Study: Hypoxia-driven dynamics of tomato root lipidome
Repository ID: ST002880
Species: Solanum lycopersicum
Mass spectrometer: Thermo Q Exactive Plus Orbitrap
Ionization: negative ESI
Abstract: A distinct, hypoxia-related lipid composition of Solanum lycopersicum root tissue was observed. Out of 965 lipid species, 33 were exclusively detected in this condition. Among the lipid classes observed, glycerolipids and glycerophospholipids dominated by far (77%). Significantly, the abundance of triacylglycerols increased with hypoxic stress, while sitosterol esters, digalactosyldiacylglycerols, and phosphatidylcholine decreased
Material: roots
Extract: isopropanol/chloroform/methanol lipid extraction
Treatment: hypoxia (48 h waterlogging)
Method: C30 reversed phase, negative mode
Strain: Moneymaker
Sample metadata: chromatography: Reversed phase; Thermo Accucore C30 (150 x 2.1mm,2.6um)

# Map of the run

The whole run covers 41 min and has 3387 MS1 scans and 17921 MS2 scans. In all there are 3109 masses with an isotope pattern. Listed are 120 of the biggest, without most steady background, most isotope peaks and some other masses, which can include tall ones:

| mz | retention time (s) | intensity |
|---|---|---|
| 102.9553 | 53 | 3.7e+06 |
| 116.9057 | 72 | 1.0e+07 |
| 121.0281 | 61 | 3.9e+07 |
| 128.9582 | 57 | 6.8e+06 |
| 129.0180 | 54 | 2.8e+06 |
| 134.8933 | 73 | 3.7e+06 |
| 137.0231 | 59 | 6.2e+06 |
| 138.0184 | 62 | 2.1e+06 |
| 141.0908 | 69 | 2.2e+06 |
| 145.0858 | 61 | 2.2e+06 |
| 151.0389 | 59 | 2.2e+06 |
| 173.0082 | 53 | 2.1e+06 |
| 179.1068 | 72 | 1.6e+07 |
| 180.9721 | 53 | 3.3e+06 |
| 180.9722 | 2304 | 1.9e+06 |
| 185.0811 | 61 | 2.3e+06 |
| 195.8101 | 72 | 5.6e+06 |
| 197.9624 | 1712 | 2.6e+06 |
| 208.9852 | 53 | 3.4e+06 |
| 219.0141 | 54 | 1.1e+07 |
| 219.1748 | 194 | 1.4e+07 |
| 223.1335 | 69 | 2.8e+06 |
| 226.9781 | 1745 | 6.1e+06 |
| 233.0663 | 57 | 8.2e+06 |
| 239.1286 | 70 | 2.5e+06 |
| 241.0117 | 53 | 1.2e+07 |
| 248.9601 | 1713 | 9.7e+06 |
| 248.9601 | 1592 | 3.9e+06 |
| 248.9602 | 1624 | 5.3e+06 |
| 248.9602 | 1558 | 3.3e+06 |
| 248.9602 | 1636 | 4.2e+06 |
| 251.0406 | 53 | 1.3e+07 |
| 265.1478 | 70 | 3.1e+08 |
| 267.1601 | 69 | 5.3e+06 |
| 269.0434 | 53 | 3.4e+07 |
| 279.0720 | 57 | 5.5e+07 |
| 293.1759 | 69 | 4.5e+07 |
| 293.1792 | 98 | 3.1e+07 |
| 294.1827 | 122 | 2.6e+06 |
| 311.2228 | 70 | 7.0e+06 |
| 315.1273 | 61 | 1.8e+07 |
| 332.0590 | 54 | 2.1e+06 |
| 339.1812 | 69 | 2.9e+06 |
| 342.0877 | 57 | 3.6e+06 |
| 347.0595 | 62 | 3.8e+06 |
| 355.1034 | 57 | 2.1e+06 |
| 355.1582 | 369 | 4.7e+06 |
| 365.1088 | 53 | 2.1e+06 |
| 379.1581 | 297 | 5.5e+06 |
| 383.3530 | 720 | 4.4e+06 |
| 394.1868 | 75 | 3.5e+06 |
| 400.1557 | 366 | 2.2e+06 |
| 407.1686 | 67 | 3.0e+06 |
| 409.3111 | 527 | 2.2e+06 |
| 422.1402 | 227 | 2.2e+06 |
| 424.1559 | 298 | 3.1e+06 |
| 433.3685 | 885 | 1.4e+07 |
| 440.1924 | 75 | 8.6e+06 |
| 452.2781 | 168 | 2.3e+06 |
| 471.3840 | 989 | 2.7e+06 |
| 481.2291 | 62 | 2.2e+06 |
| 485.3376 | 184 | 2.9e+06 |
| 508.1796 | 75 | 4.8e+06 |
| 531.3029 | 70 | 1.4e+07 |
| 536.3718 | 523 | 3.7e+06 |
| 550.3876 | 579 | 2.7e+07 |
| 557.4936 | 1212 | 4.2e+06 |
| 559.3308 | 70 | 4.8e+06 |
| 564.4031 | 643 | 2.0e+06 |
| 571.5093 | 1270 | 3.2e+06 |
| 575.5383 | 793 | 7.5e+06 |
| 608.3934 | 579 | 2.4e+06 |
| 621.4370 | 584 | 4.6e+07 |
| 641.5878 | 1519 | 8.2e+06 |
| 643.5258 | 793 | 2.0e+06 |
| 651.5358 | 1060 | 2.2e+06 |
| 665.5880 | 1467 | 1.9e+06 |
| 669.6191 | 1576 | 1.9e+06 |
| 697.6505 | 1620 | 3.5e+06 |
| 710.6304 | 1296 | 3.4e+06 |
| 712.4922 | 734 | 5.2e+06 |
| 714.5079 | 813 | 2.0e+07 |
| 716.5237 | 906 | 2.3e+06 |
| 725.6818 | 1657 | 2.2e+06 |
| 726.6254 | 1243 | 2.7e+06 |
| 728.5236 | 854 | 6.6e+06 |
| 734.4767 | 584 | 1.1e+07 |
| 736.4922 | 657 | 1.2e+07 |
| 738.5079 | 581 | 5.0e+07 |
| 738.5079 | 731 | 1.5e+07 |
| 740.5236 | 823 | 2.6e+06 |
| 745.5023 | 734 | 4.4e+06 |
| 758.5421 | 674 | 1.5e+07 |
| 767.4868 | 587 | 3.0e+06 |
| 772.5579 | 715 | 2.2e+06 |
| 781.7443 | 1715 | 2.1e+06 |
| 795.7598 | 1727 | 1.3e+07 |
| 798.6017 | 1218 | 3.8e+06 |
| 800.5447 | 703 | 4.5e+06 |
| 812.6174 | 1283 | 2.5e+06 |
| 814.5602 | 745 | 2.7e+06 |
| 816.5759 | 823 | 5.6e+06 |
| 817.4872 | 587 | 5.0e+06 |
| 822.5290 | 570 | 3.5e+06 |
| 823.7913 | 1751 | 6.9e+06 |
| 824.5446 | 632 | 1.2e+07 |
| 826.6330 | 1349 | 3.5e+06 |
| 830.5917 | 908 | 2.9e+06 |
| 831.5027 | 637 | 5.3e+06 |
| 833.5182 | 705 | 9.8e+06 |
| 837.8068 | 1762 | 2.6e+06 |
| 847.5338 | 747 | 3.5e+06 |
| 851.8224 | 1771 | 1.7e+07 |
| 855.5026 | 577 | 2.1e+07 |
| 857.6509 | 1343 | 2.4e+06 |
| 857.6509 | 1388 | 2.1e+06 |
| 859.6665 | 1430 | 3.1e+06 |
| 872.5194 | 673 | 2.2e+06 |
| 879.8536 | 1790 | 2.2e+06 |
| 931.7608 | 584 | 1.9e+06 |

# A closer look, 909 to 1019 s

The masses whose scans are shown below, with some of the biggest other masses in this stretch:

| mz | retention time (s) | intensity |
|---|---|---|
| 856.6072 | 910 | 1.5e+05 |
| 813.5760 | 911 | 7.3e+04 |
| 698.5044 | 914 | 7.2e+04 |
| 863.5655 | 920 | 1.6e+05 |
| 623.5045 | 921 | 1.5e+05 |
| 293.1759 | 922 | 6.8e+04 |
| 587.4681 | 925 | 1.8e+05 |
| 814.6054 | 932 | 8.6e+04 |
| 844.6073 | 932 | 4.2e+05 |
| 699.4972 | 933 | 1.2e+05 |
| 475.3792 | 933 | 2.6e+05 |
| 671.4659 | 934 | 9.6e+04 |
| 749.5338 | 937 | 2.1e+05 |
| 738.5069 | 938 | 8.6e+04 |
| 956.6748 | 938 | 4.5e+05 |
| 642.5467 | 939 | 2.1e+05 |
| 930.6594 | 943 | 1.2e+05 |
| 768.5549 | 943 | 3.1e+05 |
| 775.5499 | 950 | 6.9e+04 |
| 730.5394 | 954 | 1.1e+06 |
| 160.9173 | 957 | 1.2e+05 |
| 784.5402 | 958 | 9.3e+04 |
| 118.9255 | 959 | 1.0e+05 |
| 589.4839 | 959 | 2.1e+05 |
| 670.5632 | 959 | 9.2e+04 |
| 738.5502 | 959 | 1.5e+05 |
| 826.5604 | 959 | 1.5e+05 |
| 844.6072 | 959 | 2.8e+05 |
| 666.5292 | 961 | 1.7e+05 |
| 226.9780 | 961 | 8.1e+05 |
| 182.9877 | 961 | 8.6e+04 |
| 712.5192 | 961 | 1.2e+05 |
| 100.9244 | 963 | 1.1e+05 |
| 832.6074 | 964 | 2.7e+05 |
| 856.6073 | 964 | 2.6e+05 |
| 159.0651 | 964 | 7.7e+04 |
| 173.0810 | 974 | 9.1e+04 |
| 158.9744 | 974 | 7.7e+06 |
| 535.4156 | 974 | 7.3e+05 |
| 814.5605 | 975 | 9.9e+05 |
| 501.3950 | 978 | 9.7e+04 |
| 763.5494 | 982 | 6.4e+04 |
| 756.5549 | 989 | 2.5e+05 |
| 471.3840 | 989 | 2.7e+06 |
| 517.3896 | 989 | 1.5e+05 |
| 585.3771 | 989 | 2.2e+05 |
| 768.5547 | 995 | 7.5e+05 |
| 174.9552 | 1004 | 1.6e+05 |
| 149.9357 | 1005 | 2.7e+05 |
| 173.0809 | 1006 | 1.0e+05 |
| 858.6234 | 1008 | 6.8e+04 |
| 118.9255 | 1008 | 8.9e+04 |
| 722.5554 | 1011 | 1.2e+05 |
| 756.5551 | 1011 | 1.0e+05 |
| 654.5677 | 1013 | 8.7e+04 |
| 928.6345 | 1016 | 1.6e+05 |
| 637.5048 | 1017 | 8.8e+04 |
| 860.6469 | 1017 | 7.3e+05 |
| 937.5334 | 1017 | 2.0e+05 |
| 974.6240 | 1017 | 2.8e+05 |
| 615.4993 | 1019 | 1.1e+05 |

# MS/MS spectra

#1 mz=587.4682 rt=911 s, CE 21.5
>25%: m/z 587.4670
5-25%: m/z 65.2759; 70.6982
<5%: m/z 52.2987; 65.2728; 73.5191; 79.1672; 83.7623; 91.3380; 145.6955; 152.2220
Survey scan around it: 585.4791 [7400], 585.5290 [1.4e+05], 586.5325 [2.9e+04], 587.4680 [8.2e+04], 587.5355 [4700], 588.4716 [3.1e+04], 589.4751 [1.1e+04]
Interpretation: Tentative composition C37H63O5-. This scan alone may not settle the call.

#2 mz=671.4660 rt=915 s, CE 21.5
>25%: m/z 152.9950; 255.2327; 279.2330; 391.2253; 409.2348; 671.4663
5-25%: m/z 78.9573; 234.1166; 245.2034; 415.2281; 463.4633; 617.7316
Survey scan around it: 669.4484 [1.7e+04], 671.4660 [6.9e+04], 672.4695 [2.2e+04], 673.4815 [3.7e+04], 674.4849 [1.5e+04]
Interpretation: Lipid: PA 16:0_18:2 (C37H69O8P, [M-H]-). Double-bond positions are not determined.
Peak formulas, by exact mass: 671.4663 C37H68O8P- precursor; 409.2348 C19H38O7P-; 391.2253 C19H36O6P-; 279.2330 C18H31O2-; 255.2327 C16H31O2-; 152.9950 C3H6O5P-

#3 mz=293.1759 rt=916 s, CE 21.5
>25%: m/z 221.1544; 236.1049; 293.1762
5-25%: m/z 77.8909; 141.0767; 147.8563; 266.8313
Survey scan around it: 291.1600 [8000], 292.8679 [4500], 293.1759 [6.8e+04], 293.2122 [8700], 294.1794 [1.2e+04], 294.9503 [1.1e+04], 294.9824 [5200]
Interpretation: The ion is C17H25O4-.
Peak formulas, by exact mass: 293.1762 C17H25O4- precursor; 236.1049 C13H16O4-•; 221.1544 C14H21O2- (loss of C3H4O2)

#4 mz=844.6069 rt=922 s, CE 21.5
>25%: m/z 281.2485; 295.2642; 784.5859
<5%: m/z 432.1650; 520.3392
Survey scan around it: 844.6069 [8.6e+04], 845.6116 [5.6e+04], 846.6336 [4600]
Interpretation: [M+HCOO]- of PC 18:1_19:1, C45H86NO8P (rule-based lipid annotation).
Peak formulas, by exact mass: 784.5859 C44H83NO8P- (loss of C2H4O2); 520.3392 C26H51NO7P-; 295.2642 C19H35O2-; 281.2485 C18H33O2-

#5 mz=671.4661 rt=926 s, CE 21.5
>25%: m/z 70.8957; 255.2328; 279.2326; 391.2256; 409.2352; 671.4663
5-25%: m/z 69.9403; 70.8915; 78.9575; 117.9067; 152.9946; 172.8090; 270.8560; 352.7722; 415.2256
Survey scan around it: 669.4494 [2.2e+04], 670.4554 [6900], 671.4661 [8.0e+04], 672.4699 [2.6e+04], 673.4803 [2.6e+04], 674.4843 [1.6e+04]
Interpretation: The fragments point to phosphatidic acid: PA 16:0_18:2, C37H69O8P, [M-H]-. Chain lengths come from the fragments; sn-positions and double-bond positions are open.
Peak formulas, by exact mass: 671.4663 C37H68O8P- precursor; 415.2256 C21H36O6P-; 409.2352 C19H38O7P-; 391.2256 C19H36O6P-; 279.2326 C18H31O2-; 255.2328 C16H31O2-

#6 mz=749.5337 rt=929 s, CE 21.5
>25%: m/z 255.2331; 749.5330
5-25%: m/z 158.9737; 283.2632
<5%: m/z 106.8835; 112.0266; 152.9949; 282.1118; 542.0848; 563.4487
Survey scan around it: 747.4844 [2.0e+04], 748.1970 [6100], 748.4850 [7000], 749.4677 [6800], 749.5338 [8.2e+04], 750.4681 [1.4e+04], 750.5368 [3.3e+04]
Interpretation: [M-H]- of PG 16:0_18:0, C40H79O10P (rule-based lipid annotation).
Peak formulas, by exact mass: 749.5330 C40H78O10P- precursor; 283.2632 C18H35O2-; 255.2331 C16H31O2-; 152.9949 C3H6O5P-

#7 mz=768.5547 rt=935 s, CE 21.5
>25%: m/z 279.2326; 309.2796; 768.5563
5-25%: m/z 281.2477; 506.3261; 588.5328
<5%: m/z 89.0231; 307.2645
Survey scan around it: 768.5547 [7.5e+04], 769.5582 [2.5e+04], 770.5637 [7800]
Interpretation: C43H79NO8P-; most likely C43H80NO8P as [M-H]-. No structure assigned. Likely class: Glycerophospholipids.
Peak formulas, by exact mass: 768.5563 C43H79NO8P- precursor; 506.3261 C25H49NO7P-; 309.2796 C20H37O2-; 307.2645 C20H35O2-; 281.2477 C18H33O2-; 279.2326 C18H31O2-

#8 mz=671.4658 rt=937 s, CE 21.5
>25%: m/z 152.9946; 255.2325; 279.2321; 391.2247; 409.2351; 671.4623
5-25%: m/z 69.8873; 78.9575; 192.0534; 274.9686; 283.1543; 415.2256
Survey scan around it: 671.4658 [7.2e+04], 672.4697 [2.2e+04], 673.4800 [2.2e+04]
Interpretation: Lipid: PA 16:0_18:2 (C37H69O8P, [M-H]-).
Peak formulas, by exact mass: 671.4623 C37H68O8P- precursor; 415.2256 C21H36O6P-; 409.2351 C19H38O7P-; 391.2247 C19H36O6P-; 283.1543 C15H23O5-; 279.2321 C18H31O2-; 255.2325 C16H31O2-

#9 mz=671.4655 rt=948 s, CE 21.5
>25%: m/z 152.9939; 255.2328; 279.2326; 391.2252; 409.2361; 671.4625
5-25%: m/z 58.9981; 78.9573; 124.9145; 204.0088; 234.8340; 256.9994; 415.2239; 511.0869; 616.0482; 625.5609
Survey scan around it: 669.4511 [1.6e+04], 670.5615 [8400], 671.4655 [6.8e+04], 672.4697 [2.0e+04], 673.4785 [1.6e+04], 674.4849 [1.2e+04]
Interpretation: The ion is C37H68O8P-. Likely class: Glycerophospholipids.
Peak formulas, by exact mass: 671.4625 C37H68O8P- precursor; 415.2239 C21H36O6P-; 409.2361 C19H38O7P-; 391.2252 C19H36O6P-; 279.2326 C18H31O2-; 255.2328 C16H31O2-

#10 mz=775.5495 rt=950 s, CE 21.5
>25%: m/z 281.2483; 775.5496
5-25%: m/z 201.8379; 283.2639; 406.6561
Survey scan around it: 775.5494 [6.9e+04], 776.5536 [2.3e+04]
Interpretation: C42H80O10P-; most likely C42H81O10P as [M-H]-. No structure assigned. Likely class: Glycerophospholipids.
Peak formulas, by exact mass: 775.5496 C42H80O10P- precursor; 283.2639 C18H35O2-; 281.2483 C18H33O2-

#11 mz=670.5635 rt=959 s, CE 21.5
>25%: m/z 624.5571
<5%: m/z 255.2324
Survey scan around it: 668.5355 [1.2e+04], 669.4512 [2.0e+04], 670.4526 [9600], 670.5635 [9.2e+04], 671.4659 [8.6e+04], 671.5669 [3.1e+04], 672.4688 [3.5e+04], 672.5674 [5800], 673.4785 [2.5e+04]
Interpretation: Tentative composition C39H76NO7-.
Peak formulas, by exact mass: 624.5571 C38H74NO5- (loss of CH2O2); 255.2324 C16H31O2-

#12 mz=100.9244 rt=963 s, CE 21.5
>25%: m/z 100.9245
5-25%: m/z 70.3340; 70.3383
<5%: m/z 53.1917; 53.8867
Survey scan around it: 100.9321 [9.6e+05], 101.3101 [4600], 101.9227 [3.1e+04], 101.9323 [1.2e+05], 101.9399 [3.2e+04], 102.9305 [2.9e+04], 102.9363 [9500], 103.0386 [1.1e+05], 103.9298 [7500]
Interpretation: Reads as inorganic or metal-containing ion. This scan alone may not settle the call. The spectrum may be mixed.

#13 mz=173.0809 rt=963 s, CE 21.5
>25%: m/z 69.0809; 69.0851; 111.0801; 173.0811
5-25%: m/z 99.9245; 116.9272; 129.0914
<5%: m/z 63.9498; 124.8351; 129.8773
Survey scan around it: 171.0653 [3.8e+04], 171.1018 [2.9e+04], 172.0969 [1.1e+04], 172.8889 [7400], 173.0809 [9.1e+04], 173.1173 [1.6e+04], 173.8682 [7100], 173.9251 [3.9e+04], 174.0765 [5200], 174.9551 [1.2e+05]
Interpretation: Reads as inorganic or metal-containing ion. This scan alone may not settle the call.

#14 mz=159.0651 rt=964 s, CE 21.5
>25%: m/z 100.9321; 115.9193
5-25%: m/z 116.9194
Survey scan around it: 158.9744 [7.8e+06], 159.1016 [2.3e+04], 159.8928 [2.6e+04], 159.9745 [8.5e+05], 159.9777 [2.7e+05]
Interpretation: Reads as inorganic or metal-containing ion. The spectrum may be mixed.

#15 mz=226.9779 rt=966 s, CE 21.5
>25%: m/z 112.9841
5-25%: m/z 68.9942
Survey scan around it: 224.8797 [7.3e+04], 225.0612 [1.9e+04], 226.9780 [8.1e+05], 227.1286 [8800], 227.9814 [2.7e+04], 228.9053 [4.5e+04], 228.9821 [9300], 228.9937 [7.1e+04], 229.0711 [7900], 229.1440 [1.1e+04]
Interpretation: Reads as inorganic or metal-containing ion. This scan alone may not settle the call.

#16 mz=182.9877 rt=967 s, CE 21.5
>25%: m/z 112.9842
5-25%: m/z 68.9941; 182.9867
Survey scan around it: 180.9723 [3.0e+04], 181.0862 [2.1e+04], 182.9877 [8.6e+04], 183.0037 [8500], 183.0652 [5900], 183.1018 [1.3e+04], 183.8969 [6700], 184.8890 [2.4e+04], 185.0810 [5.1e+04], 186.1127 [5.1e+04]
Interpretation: Reads as inorganic or metal-containing ion. This scan alone may not settle the call.

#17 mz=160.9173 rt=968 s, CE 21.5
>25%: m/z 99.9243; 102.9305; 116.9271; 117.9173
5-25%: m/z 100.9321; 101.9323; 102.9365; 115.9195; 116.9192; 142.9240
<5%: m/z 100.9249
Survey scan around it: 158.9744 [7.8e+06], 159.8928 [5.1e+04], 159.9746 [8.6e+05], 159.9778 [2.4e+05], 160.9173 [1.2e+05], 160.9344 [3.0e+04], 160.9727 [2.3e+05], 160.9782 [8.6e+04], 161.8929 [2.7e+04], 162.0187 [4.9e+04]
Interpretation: Reads as inorganic or metal-containing ion. The spectrum may be mixed.

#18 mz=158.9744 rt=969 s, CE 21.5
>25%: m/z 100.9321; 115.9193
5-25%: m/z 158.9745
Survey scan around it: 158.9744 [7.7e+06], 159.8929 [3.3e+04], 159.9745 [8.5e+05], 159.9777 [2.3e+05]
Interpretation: Reads as inorganic or metal-containing ion.

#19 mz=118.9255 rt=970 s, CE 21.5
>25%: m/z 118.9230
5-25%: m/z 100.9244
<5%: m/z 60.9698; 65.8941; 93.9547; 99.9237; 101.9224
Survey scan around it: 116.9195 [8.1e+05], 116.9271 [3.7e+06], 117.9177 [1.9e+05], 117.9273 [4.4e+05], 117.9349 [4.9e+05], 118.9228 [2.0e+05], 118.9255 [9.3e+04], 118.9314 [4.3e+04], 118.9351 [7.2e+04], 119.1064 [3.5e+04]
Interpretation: Reads as inorganic or metal-containing ion. The spectrum may be mixed.

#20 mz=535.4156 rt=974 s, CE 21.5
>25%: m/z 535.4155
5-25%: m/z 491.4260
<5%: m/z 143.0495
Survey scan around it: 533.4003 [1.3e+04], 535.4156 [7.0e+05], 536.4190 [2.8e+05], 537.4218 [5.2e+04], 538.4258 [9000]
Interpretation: The ion is C36H55O3-.
Peak formulas, by exact mass: 535.4155 C36H55O3- precursor; 491.4260 C35H55O- (loss of CO2); 143.0495 C10H7O-

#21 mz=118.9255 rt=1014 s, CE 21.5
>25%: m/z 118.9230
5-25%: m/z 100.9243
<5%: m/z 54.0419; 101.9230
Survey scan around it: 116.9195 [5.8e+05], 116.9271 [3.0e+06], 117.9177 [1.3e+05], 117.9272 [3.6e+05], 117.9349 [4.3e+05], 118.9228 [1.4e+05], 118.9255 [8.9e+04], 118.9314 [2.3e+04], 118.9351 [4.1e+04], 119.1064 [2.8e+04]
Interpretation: Reads as inorganic or metal-containing ion. This scan alone may not settle the call. The spectrum may be mixed.

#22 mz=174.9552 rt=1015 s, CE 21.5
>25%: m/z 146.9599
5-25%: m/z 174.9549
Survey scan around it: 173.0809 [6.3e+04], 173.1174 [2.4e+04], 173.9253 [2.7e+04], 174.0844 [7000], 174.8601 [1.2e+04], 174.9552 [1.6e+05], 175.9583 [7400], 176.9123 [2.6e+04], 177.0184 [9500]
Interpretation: Reads as inorganic or metal-containing ion. This scan alone may not settle the call.

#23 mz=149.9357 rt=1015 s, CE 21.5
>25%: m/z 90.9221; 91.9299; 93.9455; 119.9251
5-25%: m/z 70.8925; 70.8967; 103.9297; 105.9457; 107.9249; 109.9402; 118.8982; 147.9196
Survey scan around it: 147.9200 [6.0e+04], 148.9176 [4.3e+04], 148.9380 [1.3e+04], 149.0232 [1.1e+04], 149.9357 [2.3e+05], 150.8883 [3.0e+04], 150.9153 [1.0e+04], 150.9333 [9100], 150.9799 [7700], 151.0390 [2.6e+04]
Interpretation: Reads as inorganic or metal-containing ion.

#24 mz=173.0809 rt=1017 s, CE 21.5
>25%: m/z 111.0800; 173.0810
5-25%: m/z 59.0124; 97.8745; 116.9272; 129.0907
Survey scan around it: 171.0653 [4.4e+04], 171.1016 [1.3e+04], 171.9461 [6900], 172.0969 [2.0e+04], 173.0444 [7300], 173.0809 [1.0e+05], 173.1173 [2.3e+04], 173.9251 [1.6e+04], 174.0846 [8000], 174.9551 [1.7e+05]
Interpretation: Reads as inorganic or metal-containing ion. This scan alone may not settle the call.

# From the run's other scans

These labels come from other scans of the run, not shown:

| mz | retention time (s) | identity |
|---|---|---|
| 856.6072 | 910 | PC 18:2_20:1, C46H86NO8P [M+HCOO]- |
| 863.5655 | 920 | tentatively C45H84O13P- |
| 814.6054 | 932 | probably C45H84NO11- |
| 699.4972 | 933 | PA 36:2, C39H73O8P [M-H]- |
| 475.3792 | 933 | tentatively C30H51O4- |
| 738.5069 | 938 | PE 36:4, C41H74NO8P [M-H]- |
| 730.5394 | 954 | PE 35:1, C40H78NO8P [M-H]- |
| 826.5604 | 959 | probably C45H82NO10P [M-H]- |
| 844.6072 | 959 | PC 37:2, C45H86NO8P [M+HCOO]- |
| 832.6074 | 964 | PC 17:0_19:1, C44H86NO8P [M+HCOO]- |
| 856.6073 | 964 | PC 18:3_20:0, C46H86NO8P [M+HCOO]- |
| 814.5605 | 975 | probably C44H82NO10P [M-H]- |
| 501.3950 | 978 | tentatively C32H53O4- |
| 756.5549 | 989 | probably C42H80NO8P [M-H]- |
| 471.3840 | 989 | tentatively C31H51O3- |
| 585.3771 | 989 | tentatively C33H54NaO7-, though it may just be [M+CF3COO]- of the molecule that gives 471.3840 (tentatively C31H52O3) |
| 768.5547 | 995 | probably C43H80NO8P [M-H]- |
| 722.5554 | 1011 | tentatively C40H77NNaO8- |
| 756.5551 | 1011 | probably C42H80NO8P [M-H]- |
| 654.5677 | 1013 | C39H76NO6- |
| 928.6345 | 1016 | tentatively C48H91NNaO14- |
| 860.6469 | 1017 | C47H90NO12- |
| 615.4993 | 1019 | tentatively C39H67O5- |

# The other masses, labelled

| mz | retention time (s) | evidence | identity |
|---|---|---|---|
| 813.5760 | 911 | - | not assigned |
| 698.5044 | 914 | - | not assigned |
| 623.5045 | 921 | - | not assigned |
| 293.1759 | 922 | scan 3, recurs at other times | C17H25O4- (perhaps background, or a peak's tail) |
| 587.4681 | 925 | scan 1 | tentatively C37H63O5- |
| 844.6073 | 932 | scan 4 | PC 18:1_19:1, C45H86NO8P [M+HCOO]- |
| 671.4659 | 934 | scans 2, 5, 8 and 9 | PA 16:0_18:2, C37H69O8P [M-H]- |
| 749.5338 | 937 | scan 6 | PG 16:0_18:0 or its isomer BMP, C40H79O10P [M-H]- |
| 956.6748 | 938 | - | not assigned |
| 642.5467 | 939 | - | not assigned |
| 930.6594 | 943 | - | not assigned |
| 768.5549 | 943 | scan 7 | probably C43H80NO8P [M-H]- |
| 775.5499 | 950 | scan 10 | probably C42H81O10P [M-H]- |
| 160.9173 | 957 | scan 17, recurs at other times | probably an inorganic or metal-containing ion (perhaps background, or a peak's tail) |
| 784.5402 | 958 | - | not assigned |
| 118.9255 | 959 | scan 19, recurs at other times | probably an inorganic or metal-containing ion (perhaps background, or a peak's tail) |
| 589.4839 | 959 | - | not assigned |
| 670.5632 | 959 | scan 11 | tentatively C39H76NO7- |
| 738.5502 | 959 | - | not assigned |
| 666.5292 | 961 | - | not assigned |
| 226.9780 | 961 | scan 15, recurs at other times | probably an inorganic or metal-containing ion (perhaps background, or a peak's tail) |
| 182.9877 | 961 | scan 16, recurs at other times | probably an inorganic or metal-containing ion (perhaps background, or a peak's tail) |
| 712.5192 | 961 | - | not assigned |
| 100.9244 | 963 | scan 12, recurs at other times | probably an inorganic or metal-containing ion (perhaps background, or a peak's tail) |
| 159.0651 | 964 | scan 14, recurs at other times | probably an inorganic or metal-containing ion (perhaps background, or a peak's tail) |
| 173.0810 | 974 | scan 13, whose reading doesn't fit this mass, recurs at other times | not assigned (perhaps background, or a peak's tail) |
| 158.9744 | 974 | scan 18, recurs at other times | probably an inorganic or metal-containing ion (perhaps background, or a peak's tail) |
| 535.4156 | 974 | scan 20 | C36H55O3- |
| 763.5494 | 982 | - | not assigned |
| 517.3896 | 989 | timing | probably [M+HCOO]- of the molecule that gives 471.3840 (tentatively C31H52O3) |
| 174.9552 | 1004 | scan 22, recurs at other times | probably an inorganic or metal-containing ion (perhaps background, or a peak's tail) |
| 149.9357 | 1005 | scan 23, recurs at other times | probably an inorganic or metal-containing ion (perhaps background, or a peak's tail) |
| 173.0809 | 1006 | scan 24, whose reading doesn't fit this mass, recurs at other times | not assigned (perhaps background, or a peak's tail) |
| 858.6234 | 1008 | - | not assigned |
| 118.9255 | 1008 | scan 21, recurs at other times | probably an inorganic or metal-containing ion (perhaps background, or a peak's tail) |
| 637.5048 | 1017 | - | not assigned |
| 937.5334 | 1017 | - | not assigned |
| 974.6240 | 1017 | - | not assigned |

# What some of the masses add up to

- At 989 s, 2 masses probably come from one molecule, C31H52O3: 471.3840 [M-H]- and 517.3896 [M+HCOO]-.